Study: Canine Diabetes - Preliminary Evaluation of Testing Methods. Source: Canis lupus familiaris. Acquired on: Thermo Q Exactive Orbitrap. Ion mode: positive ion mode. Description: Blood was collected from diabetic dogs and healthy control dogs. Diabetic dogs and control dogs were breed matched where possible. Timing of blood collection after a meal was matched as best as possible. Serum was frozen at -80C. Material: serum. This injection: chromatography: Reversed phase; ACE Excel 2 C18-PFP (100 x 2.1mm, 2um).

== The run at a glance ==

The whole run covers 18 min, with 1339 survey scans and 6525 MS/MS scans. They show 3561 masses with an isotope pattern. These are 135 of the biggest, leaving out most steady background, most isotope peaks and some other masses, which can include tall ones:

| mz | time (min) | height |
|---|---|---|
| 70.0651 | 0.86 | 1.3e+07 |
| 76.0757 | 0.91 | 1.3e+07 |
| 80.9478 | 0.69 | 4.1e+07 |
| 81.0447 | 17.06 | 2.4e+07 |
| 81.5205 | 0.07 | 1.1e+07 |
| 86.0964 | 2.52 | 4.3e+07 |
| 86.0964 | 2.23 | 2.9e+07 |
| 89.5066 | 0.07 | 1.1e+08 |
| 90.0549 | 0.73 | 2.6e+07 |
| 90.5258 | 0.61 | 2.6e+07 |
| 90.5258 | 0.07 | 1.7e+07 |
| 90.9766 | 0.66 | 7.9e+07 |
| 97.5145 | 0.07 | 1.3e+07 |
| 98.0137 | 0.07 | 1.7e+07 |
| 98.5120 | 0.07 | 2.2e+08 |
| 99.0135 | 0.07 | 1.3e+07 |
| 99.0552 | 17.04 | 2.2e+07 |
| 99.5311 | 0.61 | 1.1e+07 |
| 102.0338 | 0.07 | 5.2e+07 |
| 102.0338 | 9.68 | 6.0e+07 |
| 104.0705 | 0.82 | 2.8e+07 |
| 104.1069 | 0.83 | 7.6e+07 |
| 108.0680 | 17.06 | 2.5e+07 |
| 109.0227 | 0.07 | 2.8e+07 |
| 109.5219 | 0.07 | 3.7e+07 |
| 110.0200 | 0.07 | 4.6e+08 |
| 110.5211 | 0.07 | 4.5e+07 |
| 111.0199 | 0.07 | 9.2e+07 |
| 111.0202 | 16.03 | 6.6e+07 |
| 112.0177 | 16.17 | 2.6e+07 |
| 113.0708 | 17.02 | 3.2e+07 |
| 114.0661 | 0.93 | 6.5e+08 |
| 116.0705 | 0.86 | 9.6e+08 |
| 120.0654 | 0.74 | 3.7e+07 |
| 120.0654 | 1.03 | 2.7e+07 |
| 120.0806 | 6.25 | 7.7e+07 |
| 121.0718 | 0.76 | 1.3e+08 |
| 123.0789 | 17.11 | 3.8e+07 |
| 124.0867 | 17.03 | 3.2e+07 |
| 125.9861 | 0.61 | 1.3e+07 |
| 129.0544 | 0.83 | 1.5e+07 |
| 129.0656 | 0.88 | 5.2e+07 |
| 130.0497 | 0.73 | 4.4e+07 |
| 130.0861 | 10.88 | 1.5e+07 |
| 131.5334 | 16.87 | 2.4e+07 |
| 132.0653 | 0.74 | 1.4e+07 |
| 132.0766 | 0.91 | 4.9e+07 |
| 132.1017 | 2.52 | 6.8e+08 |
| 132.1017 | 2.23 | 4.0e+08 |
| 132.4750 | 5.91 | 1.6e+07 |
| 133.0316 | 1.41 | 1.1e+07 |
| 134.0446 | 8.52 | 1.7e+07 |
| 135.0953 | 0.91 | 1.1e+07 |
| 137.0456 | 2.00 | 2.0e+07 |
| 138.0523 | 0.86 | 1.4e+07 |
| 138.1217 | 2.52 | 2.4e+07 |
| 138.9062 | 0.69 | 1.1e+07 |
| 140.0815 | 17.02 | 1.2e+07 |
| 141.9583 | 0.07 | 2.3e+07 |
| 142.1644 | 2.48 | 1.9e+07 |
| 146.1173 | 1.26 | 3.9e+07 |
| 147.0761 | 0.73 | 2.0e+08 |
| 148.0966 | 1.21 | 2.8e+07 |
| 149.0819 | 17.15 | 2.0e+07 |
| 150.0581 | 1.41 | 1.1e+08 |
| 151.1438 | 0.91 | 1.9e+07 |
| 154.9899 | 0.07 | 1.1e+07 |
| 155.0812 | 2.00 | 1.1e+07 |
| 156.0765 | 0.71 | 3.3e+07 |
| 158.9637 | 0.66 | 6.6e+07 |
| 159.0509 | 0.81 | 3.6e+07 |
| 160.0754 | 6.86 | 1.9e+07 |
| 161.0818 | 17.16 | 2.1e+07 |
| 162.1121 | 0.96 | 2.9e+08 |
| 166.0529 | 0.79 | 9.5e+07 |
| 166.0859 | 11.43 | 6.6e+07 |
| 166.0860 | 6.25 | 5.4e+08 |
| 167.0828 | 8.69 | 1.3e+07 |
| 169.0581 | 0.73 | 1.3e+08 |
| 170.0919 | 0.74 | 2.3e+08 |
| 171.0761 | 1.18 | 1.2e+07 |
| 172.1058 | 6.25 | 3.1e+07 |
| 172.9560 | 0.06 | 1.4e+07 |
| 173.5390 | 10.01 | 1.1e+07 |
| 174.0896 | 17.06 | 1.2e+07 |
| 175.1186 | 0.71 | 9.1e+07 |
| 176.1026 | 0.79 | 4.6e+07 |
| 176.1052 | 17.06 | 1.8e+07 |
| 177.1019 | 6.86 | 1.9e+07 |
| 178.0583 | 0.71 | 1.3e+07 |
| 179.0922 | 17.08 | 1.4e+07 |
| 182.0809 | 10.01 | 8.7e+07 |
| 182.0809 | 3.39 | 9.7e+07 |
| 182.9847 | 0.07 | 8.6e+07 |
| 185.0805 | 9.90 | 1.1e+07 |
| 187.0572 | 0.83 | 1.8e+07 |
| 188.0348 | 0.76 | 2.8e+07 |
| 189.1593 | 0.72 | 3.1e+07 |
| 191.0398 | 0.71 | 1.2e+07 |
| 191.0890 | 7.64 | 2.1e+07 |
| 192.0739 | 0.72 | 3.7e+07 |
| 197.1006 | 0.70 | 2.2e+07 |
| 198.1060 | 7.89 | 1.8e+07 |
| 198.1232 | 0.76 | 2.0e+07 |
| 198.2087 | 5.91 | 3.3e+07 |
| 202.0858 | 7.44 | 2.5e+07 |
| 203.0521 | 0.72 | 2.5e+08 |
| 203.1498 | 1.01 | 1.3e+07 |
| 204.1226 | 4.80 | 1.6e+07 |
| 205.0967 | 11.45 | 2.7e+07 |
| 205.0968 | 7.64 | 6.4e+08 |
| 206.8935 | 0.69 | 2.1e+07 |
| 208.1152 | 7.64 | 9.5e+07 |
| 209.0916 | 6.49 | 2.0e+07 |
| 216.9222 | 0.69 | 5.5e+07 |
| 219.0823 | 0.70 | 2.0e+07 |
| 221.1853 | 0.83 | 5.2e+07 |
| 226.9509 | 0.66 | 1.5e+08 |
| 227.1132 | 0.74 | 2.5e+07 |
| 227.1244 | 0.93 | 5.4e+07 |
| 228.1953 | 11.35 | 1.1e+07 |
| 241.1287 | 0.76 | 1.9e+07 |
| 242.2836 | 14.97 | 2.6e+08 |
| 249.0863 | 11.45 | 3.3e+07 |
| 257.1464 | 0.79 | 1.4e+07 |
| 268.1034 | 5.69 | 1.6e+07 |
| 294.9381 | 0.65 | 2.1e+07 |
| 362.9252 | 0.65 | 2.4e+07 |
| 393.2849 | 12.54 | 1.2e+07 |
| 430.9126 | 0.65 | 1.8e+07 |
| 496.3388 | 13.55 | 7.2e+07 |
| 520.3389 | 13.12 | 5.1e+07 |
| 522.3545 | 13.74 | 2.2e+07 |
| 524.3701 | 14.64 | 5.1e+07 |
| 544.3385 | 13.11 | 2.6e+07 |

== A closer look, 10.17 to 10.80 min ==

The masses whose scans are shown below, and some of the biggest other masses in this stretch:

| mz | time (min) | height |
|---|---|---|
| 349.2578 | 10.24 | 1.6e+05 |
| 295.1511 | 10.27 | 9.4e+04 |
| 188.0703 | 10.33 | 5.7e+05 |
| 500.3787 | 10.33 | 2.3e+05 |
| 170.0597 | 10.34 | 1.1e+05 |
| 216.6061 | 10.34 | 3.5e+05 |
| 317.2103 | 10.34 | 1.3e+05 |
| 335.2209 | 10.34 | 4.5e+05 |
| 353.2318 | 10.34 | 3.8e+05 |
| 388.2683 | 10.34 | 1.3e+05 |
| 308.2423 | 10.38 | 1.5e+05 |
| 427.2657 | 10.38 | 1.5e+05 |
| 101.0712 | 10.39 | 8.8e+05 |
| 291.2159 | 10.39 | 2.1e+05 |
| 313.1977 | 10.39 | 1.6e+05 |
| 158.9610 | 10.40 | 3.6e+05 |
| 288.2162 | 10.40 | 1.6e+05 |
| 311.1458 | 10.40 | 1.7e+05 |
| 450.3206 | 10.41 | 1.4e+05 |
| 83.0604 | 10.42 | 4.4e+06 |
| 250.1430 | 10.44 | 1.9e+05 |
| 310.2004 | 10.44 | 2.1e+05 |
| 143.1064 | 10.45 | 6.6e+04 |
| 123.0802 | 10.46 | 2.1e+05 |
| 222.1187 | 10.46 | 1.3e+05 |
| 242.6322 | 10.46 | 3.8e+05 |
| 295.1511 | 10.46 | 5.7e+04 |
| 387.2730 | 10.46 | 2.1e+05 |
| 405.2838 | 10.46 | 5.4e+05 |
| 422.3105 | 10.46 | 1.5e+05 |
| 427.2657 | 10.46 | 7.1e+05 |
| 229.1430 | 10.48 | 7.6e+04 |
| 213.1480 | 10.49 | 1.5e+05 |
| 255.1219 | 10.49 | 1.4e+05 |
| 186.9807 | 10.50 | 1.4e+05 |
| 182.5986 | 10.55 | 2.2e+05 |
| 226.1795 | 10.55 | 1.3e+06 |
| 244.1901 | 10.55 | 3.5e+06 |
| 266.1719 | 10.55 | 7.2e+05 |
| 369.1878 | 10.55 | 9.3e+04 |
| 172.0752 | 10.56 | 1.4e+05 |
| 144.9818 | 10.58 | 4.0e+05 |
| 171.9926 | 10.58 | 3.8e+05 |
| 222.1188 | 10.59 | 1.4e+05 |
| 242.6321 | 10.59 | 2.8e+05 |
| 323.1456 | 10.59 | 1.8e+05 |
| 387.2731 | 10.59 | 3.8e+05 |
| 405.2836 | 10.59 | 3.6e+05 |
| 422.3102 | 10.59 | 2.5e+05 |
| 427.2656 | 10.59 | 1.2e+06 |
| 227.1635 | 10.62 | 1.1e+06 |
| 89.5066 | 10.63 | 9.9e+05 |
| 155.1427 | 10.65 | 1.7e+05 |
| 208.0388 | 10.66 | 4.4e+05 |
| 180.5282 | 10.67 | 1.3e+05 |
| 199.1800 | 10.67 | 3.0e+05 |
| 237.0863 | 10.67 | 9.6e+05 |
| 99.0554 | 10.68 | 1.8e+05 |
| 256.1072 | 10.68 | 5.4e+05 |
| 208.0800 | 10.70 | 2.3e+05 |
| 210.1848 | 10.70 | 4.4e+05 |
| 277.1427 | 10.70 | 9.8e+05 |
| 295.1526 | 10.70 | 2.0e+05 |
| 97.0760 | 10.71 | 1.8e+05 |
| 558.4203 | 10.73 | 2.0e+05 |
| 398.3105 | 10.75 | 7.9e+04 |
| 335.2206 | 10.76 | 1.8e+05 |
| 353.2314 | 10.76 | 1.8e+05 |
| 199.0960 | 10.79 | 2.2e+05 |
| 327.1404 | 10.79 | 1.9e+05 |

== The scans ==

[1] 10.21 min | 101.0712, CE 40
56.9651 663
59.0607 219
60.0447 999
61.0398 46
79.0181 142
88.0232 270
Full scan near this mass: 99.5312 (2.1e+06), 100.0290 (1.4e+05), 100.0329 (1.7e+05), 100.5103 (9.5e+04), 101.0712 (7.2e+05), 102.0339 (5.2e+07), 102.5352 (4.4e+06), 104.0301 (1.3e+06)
Ion formula probably C4H9N2O+. Confidence 0.88.
Annotated peaks: 59.0607: C2H7N2+ (C2H2O lost); 60.0447: C2H6NO+ (C2H3N lost)

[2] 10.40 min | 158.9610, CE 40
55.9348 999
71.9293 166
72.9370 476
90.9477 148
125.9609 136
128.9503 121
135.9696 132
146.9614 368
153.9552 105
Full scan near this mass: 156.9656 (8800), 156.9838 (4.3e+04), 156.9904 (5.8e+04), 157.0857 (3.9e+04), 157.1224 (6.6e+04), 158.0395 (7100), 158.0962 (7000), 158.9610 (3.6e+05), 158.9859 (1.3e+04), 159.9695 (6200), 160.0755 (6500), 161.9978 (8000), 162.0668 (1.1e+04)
Reads as inorganic or metal-containing ion. Confidence 0.80.

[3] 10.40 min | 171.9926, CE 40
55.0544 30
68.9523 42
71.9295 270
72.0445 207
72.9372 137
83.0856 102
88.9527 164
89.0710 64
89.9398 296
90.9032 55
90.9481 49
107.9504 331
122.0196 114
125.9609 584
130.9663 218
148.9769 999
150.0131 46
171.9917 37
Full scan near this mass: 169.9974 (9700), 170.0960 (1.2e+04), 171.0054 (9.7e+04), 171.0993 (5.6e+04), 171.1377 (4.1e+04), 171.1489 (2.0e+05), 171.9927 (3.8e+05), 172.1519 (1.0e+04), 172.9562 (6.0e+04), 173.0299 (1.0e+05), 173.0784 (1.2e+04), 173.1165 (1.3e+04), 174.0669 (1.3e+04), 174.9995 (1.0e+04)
Reads as inorganic or metal-containing ion. Confidence 0.80.

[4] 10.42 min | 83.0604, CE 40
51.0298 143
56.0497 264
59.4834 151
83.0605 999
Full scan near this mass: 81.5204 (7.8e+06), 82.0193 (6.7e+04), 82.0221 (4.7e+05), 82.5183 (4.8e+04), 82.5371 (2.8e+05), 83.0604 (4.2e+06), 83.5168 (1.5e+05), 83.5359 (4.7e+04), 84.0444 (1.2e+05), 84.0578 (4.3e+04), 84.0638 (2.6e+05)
The ion is C4H7N2+. This scan alone may not settle the call.

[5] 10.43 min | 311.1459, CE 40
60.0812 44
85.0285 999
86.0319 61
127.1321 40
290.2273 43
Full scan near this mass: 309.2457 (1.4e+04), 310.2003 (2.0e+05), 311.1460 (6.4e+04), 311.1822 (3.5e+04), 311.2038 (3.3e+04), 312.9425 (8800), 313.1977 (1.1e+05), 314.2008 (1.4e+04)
Ion formula probably C14H24NaO6+. This scan alone may not settle the call. Confidence 0.71. The spectrum may be mixed.
Structure candidates for C14H24O6 [M+Na]+, most likely first: triethyl pentane-1,3,5-tricarboxylate, CCOC(=O)CCC(CCC(=O)OCC)C(=O)OCC (0.13); not listed (0.87)
Annotated peaks: 85.0285: C4H5O2+

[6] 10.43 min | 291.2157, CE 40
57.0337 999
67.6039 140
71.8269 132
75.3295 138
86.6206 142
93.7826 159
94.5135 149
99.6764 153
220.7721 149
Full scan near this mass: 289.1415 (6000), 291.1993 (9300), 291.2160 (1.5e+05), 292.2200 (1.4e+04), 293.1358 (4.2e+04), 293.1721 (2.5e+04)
The ion is C15H31O5+. This scan alone may not settle the call. Much of the strong signal is not assigned to this ion.

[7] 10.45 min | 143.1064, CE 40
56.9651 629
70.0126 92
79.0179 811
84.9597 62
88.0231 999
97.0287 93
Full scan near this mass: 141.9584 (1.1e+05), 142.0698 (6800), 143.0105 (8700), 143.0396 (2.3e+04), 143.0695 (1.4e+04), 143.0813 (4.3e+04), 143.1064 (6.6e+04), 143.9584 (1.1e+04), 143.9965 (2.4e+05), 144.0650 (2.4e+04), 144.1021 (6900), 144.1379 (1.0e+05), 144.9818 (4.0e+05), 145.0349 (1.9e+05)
Ion formula probably C8H15O2+. The call may need more than this one scan. Much of the strong signal is not assigned to this ion. The spectrum may be mixed.

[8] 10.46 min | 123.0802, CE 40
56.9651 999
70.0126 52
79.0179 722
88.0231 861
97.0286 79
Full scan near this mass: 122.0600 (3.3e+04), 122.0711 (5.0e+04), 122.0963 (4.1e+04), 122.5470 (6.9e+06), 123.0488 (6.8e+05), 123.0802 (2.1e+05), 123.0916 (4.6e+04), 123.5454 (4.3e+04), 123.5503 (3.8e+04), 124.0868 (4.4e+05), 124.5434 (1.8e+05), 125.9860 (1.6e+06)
Ion formula probably C8H11O+. The call may need more than this one scan. Much of the strong signal is not assigned to this ion. The spectrum may be mixed.

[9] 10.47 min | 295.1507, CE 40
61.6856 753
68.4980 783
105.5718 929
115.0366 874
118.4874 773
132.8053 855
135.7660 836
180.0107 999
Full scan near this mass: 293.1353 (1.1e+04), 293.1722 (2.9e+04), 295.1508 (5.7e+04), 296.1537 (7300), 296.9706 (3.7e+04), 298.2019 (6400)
Ion formula probably C14H24NaO5+. Another ion of the same compound would help confirm this. Much of the strong signal is not assigned to this ion.

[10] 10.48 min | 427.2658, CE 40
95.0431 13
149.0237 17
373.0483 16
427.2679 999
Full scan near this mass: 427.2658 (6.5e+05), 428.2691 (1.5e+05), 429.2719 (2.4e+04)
The ion is C21H40NaO7+. Another ion of the same compound would help confirm this.

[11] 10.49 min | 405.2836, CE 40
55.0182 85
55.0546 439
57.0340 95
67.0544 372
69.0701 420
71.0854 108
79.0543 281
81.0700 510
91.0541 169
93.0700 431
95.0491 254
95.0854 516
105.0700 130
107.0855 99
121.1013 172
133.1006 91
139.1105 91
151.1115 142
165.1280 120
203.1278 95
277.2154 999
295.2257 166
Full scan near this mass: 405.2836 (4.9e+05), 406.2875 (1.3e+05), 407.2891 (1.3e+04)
Elutes with scan 10, and together they fit one molecule, C21H40O7, as [M+Na]+ there and [M+H]+ here. So this ion is probably C21H41O7+.
Annotated peaks: 55.0182: C3H3O+; 55.0546: C4H7+; 57.0340: C3H5O+; 67.0544: C5H7+; 69.0701: C5H9+; 71.0854: C5H11+; 79.0543: C6H7+; 81.0700: C6H9+; 91.0541: C7H7+; 93.0700: C7H9+; 95.0491: C6H7O+; 95.0854: C7H11+; 105.0700: C8H9+; 107.0855: C8H11+; 121.1013: C9H13+; 133.1006: C10H13+; 151.1115: C10H15O+; 165.1280: C11H17O+; 203.1278: C10H19O4+; 277.2154: C18H29O2+; 295.2257: C18H31O3+

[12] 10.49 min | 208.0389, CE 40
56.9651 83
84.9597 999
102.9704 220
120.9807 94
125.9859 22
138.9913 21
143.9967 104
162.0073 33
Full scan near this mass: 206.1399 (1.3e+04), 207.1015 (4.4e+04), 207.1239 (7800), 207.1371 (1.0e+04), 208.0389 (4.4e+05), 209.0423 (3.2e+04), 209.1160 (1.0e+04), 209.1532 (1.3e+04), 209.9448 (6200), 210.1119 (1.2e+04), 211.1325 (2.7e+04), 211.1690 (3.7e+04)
Reads as inorganic or metal-containing ion. Confidence 0.80.

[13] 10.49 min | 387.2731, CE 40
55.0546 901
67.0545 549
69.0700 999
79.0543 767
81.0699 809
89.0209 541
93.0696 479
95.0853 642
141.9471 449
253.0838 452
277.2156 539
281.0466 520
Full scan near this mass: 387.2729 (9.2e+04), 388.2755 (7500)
Ion formula probably C21H39O6+. Confidence 0.75.
Annotated peaks: 55.0546: C4H7+; 67.0545: C5H7+; 69.0700: C5H9+; 79.0543: C6H7+; 81.0699: C6H9+; 93.0696: C7H9+; 95.0853: C7H11+; 277.2156: C18H29O2+

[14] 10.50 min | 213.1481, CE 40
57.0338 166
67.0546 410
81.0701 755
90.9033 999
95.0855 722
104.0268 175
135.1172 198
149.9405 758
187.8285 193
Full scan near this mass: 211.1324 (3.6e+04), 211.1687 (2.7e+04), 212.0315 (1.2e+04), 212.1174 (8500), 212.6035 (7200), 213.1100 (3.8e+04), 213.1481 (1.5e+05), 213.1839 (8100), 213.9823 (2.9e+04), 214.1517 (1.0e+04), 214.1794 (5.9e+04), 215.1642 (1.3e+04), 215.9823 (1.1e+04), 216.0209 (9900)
Ion formula probably C12H21O3+. Another ion of the same compound would help confirm this. Confidence 0.90.
Annotated peaks: 57.0338: C3H5O+; 67.0546: C5H7+; 81.0701: C6H9+; 95.0855: C7H11+; 135.1172: C10H15+ (C2H6O3 lost)

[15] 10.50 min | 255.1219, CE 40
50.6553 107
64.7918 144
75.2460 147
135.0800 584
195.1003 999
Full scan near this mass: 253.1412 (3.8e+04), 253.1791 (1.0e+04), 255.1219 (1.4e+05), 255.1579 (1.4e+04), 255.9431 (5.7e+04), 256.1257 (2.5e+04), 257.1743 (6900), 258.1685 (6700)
The ion is C13H19O5+. This scan alone may not settle the call.

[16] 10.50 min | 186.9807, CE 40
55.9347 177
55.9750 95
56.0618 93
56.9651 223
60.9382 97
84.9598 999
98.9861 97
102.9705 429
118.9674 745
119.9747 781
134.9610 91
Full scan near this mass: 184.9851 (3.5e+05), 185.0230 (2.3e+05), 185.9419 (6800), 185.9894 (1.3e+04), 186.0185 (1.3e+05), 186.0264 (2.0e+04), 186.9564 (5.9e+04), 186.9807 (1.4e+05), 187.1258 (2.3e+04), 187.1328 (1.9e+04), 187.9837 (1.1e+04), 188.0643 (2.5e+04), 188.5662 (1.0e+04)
Reads as inorganic or metal-containing ion. Confidence 0.80.

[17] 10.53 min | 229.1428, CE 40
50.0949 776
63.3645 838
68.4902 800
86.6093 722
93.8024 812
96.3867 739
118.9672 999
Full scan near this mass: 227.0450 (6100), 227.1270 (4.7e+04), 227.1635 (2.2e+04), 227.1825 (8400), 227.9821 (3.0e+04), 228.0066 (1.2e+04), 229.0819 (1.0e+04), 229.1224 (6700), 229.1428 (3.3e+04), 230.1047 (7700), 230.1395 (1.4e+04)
Ion formula probably C12H21O4+. This scan alone may not settle the call. Much of the strong signal is not assigned to this ion.

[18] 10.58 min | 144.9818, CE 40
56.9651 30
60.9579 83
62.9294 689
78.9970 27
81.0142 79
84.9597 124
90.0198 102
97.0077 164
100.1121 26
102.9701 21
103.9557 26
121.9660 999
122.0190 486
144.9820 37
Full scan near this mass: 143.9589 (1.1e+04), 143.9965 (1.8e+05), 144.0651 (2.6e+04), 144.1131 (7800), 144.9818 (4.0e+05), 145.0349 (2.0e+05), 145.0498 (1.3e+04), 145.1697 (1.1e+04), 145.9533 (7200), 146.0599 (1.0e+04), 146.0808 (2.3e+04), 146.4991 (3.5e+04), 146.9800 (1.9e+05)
Reads as inorganic or metal-containing ion. Confidence 0.80.

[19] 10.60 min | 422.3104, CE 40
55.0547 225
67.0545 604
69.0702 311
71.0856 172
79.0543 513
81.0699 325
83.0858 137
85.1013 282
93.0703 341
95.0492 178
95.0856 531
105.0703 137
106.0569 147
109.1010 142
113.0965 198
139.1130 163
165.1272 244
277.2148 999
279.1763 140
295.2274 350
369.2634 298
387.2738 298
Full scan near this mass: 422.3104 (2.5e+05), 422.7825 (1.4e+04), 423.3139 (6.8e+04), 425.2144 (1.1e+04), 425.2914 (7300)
Likely formula C21H40O7 ([M+NH4]+, ion C21H44NO7+). Confidence 0.94.
Annotated peaks: 55.0547: C4H7+; 67.0545: C5H7+; 69.0702: C5H9+; 71.0856: C5H11+; 79.0543: C6H7+; 81.0699: C6H9+; 83.0858: C6H11+; 85.1013: C6H13+; 93.0703: C7H9+; 95.0492: C6H7O+; 95.0856: C7H11+; 105.0703: C8H9+; 109.1010: C8H13+; 113.0965: C7H13O+; 165.1272: C11H17O+; 295.2274: C18H31O3+; 369.2634: C21H37O5+ (2 H2O + NH3 lost); 387.2738: C21H39O6+ (H2O + NH3 lost)

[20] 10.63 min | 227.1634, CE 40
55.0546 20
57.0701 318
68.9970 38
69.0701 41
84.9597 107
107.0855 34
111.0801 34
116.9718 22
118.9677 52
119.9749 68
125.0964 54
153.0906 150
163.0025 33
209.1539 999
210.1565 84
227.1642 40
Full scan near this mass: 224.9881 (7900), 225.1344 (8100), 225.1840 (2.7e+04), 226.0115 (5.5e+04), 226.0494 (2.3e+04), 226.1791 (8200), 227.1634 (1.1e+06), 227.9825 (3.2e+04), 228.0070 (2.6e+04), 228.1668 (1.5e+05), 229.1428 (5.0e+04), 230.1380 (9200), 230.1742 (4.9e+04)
The ion is C13H23O3+. Confidence 1.00.
Annotated peaks: 57.0701: C4H9+; 69.0701: C5H9+; 125.0964: C8H13O+; 153.0906: C9H13O2+ (C4H10O lost); 209.1539: C13H21O2+ (H2O lost); 227.1642: C13H23O3+ (precursor)

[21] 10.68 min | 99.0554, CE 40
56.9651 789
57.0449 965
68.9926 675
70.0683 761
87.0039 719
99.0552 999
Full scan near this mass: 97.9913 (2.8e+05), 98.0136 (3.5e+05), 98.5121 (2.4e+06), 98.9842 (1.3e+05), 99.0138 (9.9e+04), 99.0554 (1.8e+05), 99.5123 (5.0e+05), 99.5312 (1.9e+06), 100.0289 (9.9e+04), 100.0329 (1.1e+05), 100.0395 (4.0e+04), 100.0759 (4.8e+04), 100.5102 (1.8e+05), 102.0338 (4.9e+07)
Ion formula probably C4H7N2O+. The call may need more than this one scan. The spectrum may be mixed.

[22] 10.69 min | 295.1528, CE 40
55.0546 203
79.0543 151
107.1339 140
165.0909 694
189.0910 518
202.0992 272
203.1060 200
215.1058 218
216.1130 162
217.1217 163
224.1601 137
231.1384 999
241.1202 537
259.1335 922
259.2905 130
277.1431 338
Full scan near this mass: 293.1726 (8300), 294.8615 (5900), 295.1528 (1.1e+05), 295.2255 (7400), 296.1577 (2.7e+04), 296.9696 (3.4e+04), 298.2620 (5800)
Likely formula C16H22O5 ([M+H]+, ion C16H23O5+). Confidence 0.74.
Structure candidates for C16H22O5 [M+H]+, most likely first: Tocopheronic acid, CC1=C(C)C(=O)C(CCC(C)(O)CCC(=O)O)=C(C)C1=O (0.48); not listed (0.52)
Annotated peaks: 55.0546: C4H7+; 79.0543: C6H7+; 165.0909: C10H13O2+; 189.0910: C12H13O2+; 202.0992: C13H14O2+•; 203.1060: C13H15O2+ (C3H8O3 lost); 215.1058: C14H15O2+; 217.1217: C14H17O2+ (C2H6O3 lost); 231.1384: C15H19O2+ (CH2O2 + H2O lost); 259.1335: C16H19O3+ (2 H2O lost); 277.1431: C16H21O4+ (H2O lost)

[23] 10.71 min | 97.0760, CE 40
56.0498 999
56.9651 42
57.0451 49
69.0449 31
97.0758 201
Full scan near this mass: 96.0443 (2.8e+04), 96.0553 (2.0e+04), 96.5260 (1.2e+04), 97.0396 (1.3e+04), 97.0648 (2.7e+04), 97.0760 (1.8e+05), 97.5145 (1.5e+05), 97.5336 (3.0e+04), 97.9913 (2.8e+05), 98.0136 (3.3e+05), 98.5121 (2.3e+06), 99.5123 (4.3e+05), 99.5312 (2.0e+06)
The ion is C5H9N2+. Confidence 1.00. Class: Azoles.
Annotated peaks: 56.0498: C3H6N+ (C2H3N lost); 57.0451: C2H5N2+ (C3H4 lost); 97.0758: C5H9N2+ (precursor)

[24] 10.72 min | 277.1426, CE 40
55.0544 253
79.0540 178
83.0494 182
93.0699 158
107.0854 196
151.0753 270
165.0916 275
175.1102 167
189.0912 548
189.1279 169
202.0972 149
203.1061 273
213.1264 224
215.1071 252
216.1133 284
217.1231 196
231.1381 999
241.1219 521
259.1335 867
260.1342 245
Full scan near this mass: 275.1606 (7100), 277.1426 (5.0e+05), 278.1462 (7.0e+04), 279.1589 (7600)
Comes out with scan 22, and together they fit one molecule, C16H22O5, as [M+H]+ there and [M+H-H2O]+ here. That would make the ion C16H21O4+.
Annotated peaks: 55.0544: C4H7+; 79.0540: C6H7+; 83.0494: C5H7O+; 93.0699: C7H9+; 107.0854: C8H11+; 151.0753: C9H11O2+; 165.0916: C10H13O2+; 189.0912: C12H13O2+ (C4H8O2 lost); 189.1279: C13H17O+ (C3H4O3 lost); 203.1061: C13H15O2+ (C3H6O2 lost); 213.1264: C15H17O+ (CH2O2 + H2O lost); 215.1071: C14H15O2+ (C2H6O2 lost); 217.1231: C14H17O2+ (C2H4O2 lost); 231.1381: C15H19O2+ (CH2O2 lost); 241.1219: C16H17O2+ (2 H2O lost); 259.1335: C16H19O3+ (H2O lost)

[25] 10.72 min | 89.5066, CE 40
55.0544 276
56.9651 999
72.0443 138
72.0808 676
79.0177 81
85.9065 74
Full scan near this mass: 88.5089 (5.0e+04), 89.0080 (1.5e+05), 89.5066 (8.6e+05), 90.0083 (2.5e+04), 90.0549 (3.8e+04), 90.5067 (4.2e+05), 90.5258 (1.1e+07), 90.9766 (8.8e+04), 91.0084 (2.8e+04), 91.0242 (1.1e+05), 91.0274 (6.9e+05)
No confident match or formula.

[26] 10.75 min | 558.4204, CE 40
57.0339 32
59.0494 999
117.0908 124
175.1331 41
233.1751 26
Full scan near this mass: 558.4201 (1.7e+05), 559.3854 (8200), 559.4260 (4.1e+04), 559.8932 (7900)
C27H56O10, seen as [M+NH4]+; assigned to PPG (9), CC(O)COC(C)COC(C)COC(C)COC(C)COC(C)COC(C)COC(C)COC(C)CO. Confidence 0.97. Class: Organooxygen compounds.
Structure candidates for C27H56O10 [M+NH4]+, most likely first: PPG (9), CC(O)COC(C)COC(C)COC(C)COC(C)COC(C)COC(C)COC(C)COC(C)CO (0.97); not listed (0.03)
Annotated peaks: 59.0494: C3H7O+; 117.0908: C6H13O2+; 175.1331: C9H19O3+

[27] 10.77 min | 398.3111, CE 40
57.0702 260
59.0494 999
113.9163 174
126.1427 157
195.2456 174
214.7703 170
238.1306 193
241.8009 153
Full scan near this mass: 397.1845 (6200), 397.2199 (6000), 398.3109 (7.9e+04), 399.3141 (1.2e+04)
No confident match or formula.

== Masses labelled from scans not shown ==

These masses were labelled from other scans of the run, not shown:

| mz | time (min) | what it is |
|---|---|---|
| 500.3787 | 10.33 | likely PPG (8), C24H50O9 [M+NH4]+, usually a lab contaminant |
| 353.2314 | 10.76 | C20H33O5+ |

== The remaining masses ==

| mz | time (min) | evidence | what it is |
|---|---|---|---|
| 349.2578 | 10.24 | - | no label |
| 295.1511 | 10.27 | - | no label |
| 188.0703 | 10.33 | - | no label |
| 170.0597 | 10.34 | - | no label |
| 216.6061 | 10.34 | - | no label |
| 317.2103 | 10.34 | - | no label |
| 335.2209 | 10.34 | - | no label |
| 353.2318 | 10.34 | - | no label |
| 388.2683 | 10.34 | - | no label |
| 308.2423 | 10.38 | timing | probably [M+NH4]+ of the molecule that gives 291.2159 (C15H30O5) |
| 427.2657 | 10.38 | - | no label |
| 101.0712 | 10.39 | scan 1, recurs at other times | tentatively C4H9N2O+ (perhaps background, or a peak's tail) |
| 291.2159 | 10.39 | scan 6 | probably C15H31O5+ (the spectrum may be mixed), which with 313.1977 and 308.2423 fits [M+H]+ of C15H30O5 |
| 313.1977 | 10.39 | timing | probably [M+Na]+ of the molecule that gives 291.2159 (C15H30O5) |
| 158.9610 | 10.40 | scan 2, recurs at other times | probably an inorganic or metal-containing ion (perhaps background, or a peak's tail) |
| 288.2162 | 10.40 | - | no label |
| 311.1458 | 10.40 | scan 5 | tentatively C14H24NaO6+ (the spectrum may be mixed) |
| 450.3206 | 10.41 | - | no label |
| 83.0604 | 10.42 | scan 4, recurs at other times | probably C4H7N2+ (perhaps background, or a peak's tail) |
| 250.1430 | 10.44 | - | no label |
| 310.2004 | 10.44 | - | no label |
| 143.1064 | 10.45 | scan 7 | tentatively C8H15O2+ (the spectrum may be mixed) |
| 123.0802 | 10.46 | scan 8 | tentatively C8H11O+ (the spectrum may be mixed) |
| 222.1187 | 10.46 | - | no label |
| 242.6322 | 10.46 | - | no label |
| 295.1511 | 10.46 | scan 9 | tentatively C14H24NaO5+ (the spectrum may be mixed) |
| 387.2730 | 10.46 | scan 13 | tentatively C21H39O6+ |
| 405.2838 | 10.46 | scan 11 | probably C21H40O7 [M+H]+ |
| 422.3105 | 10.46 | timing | probably [M+NH4]+ of the molecule that gives 405.2838 (C21H40O7) |
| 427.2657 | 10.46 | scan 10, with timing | probably [M+Na]+ of the molecule that gives 405.2838 (C21H40O7) |
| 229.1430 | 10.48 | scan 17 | tentatively C12H21O4+ (the spectrum may be mixed) |
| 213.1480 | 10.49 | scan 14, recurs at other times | tentatively C12H21O3+ (perhaps background, or a peak's tail) |
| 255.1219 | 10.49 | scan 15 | probably C13H19O5+ |
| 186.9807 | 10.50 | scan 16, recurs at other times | probably an inorganic or metal-containing ion (perhaps background, or a peak's tail) |
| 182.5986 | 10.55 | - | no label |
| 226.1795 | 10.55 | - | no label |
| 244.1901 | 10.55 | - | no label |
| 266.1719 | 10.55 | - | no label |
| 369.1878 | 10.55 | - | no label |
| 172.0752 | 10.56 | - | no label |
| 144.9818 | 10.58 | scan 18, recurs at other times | probably an inorganic or metal-containing ion (perhaps background, or a peak's tail) |
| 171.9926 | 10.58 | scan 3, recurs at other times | probably an inorganic or metal-containing ion (perhaps background, or a peak's tail) |
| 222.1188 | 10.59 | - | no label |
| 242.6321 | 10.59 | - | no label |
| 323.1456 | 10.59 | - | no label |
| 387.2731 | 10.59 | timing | probably [M+H-H2O]+ of the molecule that gives 422.3102 (C21H40O7) |
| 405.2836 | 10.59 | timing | probably [M+H]+ of the molecule that gives 422.3102 (C21H40O7) |
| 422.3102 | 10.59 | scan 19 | probably C21H40O7 [M+NH4]+ |
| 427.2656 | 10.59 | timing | probably [M+Na]+ of the molecule that gives 422.3102 (C21H40O7) |
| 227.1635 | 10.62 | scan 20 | C13H23O3+ |
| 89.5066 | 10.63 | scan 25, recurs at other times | no label (perhaps background, or a peak's tail) |
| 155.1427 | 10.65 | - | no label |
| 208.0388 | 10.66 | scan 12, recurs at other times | probably an inorganic or metal-containing ion (perhaps background, or a peak's tail) |
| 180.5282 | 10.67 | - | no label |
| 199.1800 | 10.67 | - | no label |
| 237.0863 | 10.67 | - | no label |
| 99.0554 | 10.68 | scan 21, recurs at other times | tentatively C4H7N2O+ (the spectrum may be mixed) (perhaps background, or a peak's tail) |
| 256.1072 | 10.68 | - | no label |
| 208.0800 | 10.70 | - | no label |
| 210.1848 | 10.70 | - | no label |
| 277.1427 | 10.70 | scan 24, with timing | probably [M+H-H2O]+ of the molecule that gives 295.1526 (C16H22O5) |
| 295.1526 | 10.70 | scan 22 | probably C16H22O5 [M+H]+ |
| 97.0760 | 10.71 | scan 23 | C5H9N2+ |
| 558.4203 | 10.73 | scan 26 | PPG (9), C27H56O10 [M+NH4]+, usually a lab contaminant |
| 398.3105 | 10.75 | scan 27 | no label |
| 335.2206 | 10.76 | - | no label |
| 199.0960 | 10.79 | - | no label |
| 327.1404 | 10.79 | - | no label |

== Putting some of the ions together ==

- At 10.39 min, 3 masses probably come from one molecule, C15H30O5: 291.2159 [M+H]+, 313.1977 [M+Na]+ and 308.2423 [M+NH4]+.
- At 10.46 min, 3 masses probably come from one molecule, C21H40O7: 405.2838 [M+H]+, 427.2657 [M+Na]+ and 422.3105 [M+NH4]+.
- At 10.59 min, 4 masses probably come from one molecule, C21H40O7: 422.3102 [M+NH4]+, 405.2836 [M+H]+, 427.2656 [M+Na]+ and 387.2731 [M+H-H2O]+.
- At 10.70 min, 2 masses probably come from one molecule, C16H22O5: 295.1526 [M+H]+ and 277.1427 [M+H-H2O]+.